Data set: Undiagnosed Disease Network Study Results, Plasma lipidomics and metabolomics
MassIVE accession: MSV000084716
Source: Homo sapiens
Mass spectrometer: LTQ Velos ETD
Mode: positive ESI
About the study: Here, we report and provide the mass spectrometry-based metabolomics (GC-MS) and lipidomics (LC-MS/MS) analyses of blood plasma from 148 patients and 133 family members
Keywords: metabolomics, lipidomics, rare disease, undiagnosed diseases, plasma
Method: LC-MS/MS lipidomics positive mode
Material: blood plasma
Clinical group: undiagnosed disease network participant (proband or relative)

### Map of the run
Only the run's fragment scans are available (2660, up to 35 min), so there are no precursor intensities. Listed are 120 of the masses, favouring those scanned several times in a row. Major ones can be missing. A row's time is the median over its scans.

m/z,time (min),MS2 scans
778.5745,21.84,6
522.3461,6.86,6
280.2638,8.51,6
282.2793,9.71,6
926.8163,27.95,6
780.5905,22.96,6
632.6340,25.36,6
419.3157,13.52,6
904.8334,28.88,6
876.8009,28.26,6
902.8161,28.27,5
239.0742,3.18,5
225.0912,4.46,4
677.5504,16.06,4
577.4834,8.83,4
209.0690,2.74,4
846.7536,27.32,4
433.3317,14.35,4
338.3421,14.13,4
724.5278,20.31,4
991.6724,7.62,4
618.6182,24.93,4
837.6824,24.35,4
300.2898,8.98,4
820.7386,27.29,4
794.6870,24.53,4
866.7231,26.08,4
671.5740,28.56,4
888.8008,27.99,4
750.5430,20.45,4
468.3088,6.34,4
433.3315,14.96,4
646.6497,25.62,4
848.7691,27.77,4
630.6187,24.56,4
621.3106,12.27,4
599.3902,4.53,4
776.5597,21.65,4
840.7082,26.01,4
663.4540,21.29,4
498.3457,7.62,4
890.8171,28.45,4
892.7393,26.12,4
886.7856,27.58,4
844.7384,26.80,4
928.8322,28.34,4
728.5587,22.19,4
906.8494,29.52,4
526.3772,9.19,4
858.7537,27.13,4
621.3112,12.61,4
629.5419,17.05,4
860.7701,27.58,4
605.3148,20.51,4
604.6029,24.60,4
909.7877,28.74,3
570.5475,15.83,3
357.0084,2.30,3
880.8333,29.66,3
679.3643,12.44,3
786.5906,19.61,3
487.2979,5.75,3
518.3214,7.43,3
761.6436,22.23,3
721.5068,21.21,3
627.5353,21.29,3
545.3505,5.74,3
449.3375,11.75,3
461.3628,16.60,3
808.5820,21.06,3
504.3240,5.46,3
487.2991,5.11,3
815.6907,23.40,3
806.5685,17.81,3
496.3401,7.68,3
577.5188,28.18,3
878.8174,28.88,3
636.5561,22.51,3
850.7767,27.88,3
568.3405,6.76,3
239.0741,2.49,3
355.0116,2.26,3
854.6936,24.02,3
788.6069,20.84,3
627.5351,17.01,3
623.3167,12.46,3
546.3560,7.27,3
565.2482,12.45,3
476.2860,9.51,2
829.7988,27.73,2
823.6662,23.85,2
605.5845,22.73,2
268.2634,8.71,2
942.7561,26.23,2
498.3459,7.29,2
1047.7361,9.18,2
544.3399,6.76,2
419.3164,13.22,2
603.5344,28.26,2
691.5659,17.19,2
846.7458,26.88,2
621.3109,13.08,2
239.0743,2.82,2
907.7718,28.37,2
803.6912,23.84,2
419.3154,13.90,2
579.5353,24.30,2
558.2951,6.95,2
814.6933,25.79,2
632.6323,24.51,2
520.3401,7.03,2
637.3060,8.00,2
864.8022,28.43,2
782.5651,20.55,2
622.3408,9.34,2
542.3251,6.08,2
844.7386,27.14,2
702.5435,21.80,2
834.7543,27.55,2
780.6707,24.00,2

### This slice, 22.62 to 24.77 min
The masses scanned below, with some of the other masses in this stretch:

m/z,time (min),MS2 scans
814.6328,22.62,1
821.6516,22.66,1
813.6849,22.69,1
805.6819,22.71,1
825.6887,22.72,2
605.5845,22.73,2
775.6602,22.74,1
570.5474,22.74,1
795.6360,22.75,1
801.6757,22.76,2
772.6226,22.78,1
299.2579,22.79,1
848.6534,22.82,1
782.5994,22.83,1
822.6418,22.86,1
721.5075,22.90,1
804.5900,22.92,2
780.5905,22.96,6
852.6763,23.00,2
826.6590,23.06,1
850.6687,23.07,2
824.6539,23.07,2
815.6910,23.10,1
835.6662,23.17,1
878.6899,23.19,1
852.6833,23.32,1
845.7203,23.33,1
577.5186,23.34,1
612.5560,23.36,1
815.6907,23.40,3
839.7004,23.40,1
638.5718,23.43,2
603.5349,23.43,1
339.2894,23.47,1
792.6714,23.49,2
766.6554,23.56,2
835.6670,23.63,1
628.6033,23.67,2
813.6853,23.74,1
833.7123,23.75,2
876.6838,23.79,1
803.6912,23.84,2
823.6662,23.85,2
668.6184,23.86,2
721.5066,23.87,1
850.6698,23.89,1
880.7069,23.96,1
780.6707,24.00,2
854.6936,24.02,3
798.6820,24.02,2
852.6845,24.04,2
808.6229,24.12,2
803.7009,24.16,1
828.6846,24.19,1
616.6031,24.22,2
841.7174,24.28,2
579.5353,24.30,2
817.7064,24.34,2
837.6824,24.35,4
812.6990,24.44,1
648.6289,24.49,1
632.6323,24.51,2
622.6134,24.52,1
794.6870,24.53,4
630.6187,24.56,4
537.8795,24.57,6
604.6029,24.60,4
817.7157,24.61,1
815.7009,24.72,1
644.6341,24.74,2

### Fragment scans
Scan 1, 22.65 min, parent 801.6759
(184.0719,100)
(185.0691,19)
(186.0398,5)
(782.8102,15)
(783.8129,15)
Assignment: Best ion formula, uncertain: C46H92N2O6P+. The selected precursor is its M+2 isotope peak.

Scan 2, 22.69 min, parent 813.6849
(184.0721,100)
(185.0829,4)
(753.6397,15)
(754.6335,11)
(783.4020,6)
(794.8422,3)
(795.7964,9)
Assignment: Level 3: SM 42:2;O2 | C47H93N2O6P | [M+H]+.

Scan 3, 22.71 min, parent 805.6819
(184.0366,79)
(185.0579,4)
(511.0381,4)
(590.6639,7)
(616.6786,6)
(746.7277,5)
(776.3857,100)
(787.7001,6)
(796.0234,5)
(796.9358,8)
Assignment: Best ion formula, uncertain: C45H94N2O7P+. This scan alone may not settle the call.

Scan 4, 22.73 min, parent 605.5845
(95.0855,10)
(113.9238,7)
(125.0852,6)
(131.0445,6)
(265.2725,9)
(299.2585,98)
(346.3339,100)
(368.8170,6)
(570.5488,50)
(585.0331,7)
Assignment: Neutral losses: H2O + NH3 to 570.5488. Low-mass fragments fit 95.0855 C7H11+. No confident formula. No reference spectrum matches.

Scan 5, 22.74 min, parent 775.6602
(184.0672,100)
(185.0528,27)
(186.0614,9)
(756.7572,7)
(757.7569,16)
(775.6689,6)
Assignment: Best ion formula, uncertain: C44H90N2O6P+. The selected precursor is its M+2 isotope peak.

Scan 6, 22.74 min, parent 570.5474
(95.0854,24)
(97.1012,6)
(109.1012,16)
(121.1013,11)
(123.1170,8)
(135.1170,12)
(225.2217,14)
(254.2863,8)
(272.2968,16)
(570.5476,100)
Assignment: Best ion formula, uncertain: C35H72NO4+. This scan alone may not settle the call.
Peak formulas, by exact mass:
95.0854 C7H11+
97.1012 C7H13+
109.1012 C8H13+
121.1013 C9H13+
123.1170 C9H15+
135.1170 C10H15+
225.2217 C15H29O+
570.5476 C35H72NO4+ precursor

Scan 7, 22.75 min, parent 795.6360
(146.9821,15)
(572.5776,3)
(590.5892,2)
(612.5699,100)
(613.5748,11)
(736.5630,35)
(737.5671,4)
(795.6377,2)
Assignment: C44H89N2NaO6P+; most likely C44H89N2O6P as [M+Na]+. No structure assigned.
Peak formulas, by exact mass:
146.9821 C2H5NaO4P+
736.5630 C41H80NNaO6P+ loss of C3H9N
795.6377 C44H89N2NaO6P+ precursor

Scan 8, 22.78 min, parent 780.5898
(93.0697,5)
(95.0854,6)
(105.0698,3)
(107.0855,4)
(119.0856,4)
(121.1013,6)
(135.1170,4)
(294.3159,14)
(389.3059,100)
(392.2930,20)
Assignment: The ion is C45H83NO7P+.
Peak formulas, by exact mass:
93.0697 C7H9+
95.0854 C7H11+
107.0855 C8H11+
119.0856 C9H11+
121.1013 C9H13+
294.3159 C20H40N+
389.3059 C25H41O3+
392.2930 C20H43NO4P+

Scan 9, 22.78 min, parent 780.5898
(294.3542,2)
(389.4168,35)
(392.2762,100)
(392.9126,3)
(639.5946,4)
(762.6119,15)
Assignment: The ion is C45H83NO7P+. This scan alone may not settle the call.

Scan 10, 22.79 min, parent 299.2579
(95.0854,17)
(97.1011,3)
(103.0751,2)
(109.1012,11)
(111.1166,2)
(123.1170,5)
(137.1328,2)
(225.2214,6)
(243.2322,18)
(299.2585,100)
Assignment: The ion is C18H35O3+. Class: Glycerolipids.
Peak formulas, by exact mass:
95.0854 C7H11+
97.1011 C7H13+
103.0751 C5H11O2+ loss of C13H24O
109.1012 C8H13+ loss of C10H22O3
111.1166 C8H15+ loss of C10H20O3
123.1170 C9H15+ loss of C9H20O3
137.1328 C10H17+ loss of C8H18O3
225.2214 C15H29O+ loss of C3H6O2
243.2322 C15H31O2+ loss of C3H4O
299.2585 C18H35O3+ precursor

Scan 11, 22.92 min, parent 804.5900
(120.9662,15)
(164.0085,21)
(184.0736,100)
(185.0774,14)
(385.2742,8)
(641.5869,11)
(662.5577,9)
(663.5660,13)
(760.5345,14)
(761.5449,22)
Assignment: The ion is C47H83NO7P+.
Peak formulas, by exact mass:
184.0736 C5H15NO4P+
385.2742 C25H37O3+
641.5869 C43H77O3+ loss of C4H6NO4P

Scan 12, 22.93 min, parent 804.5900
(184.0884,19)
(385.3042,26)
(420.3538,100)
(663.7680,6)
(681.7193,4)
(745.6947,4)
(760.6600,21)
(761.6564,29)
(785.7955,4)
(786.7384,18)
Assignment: The ion is C47H83NO7P+. This scan alone may not settle the call.

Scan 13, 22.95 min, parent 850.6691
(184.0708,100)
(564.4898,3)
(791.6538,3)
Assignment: The ion is C50H93NO7P+.

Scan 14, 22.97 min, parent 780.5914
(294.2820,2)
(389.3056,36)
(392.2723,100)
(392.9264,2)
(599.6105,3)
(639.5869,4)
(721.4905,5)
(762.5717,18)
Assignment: Best ion formula, uncertain: C45H83NO7P+. Class: Glycerophospholipids.
Peak formulas, by exact mass:
389.3056 C25H41O3+

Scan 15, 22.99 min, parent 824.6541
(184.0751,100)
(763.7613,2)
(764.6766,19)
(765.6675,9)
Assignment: C48H91NO7P+; most likely C48H90NO7P as [M+H]+. No structure assigned. This scan alone may not settle the call.
Peak formulas, by exact mass:
184.0751 C12H10NO+

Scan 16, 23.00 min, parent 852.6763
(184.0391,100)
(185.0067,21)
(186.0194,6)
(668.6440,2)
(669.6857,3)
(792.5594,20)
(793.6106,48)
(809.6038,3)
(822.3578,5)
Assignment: Best ion formula, uncertain: C50H93NO7P+. The selected precursor is its M+2 isotope peak.

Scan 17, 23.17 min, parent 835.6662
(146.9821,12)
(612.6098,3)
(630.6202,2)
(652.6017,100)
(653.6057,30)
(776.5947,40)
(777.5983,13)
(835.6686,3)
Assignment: C47H93N2NaO6P+; most likely C47H93N2O6P as [M+Na]+. No structure assigned.
Peak formulas, by exact mass:
146.9821 C2H5NaO4P+
776.5947 C44H84NNaO6P+ loss of C3H9N
835.6686 C47H93N2NaO6P+ precursor

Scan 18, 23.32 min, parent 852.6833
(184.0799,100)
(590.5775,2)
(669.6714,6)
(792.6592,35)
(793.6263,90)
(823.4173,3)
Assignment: Best ion formula, uncertain: C50H95NO7P+. This scan alone may not settle the call.

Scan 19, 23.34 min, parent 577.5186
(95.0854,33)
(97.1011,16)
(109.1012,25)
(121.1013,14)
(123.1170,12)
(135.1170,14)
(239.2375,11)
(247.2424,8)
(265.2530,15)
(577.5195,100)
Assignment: The ion is C37H69O4+. Class: Glycerolipids.
Peak formulas, by exact mass:
95.0854 C7H11+
97.1011 C7H13+
109.1012 C8H13+
121.1013 C9H13+
123.1170 C9H15+
135.1170 C10H15+
239.2375 C16H31O+
247.2424 C18H31+
265.2530 C18H33O+
577.5195 C37H69O4+ precursor

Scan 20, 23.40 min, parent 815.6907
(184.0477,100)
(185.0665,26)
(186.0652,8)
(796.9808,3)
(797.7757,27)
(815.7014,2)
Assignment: Best ion formula, uncertain: C47H94N2O6P+. The selected precursor is its M+2 isotope peak.

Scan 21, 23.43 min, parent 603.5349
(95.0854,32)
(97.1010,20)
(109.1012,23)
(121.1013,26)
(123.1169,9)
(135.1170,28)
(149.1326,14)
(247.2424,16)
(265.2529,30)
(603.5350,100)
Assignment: The ion is C39H71O4+. Class: Glycerolipids.
Peak formulas, by exact mass:
95.0854 C7H11+
97.1010 C7H13+
109.1012 C8H13+
121.1013 C9H13+
123.1169 C9H15+
135.1170 C10H15+
149.1326 C11H17+
247.2424 C18H31+
265.2529 C18H33O+
603.5350 C39H71O4+ precursor

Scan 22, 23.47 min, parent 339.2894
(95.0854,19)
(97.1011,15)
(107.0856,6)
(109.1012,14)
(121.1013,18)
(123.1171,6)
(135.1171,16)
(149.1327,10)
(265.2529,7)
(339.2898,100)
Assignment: The ion is C21H39O3+.
Peak formulas, by exact mass:
95.0854 C7H11+
97.1011 C7H13+
107.0856 C8H11+
109.1012 C8H13+
121.1013 C9H13+
123.1171 C9H15+
135.1171 C10H15+
149.1327 C11H17+ loss of C10H22O3
265.2529 C18H33O+ loss of C3H6O2
339.2898 C21H39O3+ precursor

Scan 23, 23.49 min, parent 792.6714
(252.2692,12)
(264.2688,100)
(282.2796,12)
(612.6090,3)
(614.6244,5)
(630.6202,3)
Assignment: Probably HexCer 42:2;O2, C48H91NO8, as [M+H-H2O]+.
Peak formulas, by exact mass:
252.2692 C17H34N+
264.2688 C18H34N+
282.2796 C18H36NO+
614.6244 C42H80NO+ loss of C6H10O6

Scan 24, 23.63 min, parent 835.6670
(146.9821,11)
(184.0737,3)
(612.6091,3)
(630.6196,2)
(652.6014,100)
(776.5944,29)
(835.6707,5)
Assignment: [M+Na]+ of SM 42:2;O2, C47H93N2O6P.
Peak formulas, by exact mass:
146.9821 C2H5NaO4P+
776.5944 C44H84NNaO6P+ loss of C3H9N
835.6707 C47H93N2NaO6P+ precursor

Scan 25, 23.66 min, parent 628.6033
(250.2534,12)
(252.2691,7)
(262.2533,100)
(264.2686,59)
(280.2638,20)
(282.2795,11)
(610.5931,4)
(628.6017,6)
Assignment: Fragments are those of a ceramide. Mass fits Cer 42:3;O2, C42H79NO3, as [M+H-H2O]+.
Peak formulas, by exact mass:
250.2534 C17H32N+
252.2691 C17H34N+
262.2533 C18H32N+
264.2686 C18H34N+
280.2638 C18H34NO+
282.2795 C18H36NO+
610.5931 C42H76NO+ loss of H2O
628.6017 C42H78NO2+ precursor

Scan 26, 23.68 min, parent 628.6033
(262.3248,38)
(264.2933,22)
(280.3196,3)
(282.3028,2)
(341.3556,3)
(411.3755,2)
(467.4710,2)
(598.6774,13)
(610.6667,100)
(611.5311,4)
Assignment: Reads as inorganic or metal-containing ion. This scan alone may not settle the call.

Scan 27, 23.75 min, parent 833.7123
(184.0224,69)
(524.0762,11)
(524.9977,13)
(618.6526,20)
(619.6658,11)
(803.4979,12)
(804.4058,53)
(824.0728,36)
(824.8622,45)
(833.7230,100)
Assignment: Best ion formula, uncertain: C47H98N2O7P+. This scan alone may not settle the call.

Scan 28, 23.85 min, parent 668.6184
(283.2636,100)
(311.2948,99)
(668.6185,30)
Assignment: Best ion formula, uncertain: C41H82NO5+.
Peak formulas, by exact mass:
283.2636 C18H35O2+
311.2948 C20H39O2+
668.6185 C41H82NO5+ precursor

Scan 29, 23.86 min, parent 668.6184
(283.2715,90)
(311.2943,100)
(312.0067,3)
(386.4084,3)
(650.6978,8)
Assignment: Best ion formula, uncertain: C41H82NO5+.
Peak formulas, by exact mass:
311.2943 C20H39O2+

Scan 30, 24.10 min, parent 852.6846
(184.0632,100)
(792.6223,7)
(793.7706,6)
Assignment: Best ion formula, uncertain: C50H95NO7P+. This scan alone may not settle the call.

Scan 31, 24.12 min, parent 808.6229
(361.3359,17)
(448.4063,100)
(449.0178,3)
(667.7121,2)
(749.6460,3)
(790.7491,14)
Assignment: The ion is C47H87NO7P+. This scan alone may not settle the call.

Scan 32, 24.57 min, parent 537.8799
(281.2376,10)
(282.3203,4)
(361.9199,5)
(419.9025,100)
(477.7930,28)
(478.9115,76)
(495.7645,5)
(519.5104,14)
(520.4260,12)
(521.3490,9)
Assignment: Reads as inorganic or metal-containing ion.

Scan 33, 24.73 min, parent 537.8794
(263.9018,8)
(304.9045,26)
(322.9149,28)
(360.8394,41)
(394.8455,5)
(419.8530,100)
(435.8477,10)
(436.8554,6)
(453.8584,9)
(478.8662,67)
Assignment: Reads as inorganic or metal-containing ion.

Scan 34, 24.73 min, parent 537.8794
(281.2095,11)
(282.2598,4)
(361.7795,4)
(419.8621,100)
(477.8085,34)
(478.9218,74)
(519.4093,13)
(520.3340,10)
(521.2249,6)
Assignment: Reads as inorganic or metal-containing ion.

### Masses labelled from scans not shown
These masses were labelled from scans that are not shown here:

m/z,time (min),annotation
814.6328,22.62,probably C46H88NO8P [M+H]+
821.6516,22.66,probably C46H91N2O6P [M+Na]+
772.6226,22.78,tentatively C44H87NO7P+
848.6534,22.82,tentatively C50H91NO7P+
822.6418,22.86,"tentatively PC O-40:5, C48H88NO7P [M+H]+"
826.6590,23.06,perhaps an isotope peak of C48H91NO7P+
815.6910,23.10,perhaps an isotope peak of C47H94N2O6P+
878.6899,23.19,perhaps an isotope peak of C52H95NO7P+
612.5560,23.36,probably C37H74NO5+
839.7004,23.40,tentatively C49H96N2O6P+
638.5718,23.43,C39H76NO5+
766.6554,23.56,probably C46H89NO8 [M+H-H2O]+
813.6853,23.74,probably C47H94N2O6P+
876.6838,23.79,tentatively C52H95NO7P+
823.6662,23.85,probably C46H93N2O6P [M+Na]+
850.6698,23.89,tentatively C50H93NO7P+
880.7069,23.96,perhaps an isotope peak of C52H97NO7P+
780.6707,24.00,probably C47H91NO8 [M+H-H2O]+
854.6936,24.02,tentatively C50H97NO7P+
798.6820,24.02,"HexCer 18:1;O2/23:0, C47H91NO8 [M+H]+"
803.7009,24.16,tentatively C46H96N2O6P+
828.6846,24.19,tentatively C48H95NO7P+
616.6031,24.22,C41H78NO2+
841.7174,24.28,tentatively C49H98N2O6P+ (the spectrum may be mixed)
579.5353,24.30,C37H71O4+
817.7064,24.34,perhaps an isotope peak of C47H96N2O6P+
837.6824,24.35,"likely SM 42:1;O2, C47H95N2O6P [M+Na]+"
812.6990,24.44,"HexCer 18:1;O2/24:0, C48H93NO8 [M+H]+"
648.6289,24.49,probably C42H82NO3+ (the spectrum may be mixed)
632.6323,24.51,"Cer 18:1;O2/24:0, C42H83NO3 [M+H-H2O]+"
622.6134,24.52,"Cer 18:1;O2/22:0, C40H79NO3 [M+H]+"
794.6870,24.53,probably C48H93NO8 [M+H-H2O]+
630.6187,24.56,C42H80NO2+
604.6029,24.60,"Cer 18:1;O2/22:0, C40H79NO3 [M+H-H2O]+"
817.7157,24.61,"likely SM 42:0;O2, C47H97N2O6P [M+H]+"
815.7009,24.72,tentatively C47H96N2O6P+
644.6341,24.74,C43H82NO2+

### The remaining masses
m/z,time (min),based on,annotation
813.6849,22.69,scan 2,"SM 42:2;O2, C47H93N2O6P [M+H]+"
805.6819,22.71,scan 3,tentatively C45H94N2O7P+
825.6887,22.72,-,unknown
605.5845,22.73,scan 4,unknown
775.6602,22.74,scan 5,perhaps an isotope peak of C44H90N2O6P+
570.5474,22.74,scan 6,tentatively C35H72NO4+
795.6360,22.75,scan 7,probably C44H89N2O6P [M+Na]+
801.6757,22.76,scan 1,perhaps an isotope peak of C46H92N2O6P+
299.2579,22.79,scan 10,C18H35O3+
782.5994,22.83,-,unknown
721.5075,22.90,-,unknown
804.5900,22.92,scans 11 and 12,C47H83NO7P+
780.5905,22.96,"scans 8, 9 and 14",C45H83NO7P+
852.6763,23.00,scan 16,perhaps an isotope peak of C50H93NO7P+
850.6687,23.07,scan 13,probably C50H93NO7P+
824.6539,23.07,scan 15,probably C48H90NO7P [M+H]+
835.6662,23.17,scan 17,probably C47H93N2O6P [M+Na]+
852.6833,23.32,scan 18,tentatively C50H95NO7P+
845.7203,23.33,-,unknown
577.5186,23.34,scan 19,C37H69O4+
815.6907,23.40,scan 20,perhaps an isotope peak of C47H94N2O6P+
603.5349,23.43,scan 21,C39H71O4+
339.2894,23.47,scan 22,C21H39O3+
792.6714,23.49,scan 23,"likely HexCer 42:2;O2, C48H91NO8 [M+H-H2O]+"
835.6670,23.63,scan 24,"SM 42:2;O2, C47H93N2O6P [M+Na]+"
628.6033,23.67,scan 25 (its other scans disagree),"Cer 42:3;O2, C42H79NO3 [M+H-H2O]+"
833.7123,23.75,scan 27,tentatively C47H98N2O7P+
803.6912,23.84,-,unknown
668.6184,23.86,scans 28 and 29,tentatively C41H82NO5+
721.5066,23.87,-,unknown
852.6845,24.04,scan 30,tentatively C50H95NO7P+
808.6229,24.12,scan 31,probably C47H87NO7P+
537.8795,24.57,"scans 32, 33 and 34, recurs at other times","probably an inorganic or metal-containing ion (perhaps background, or a peak's tail)"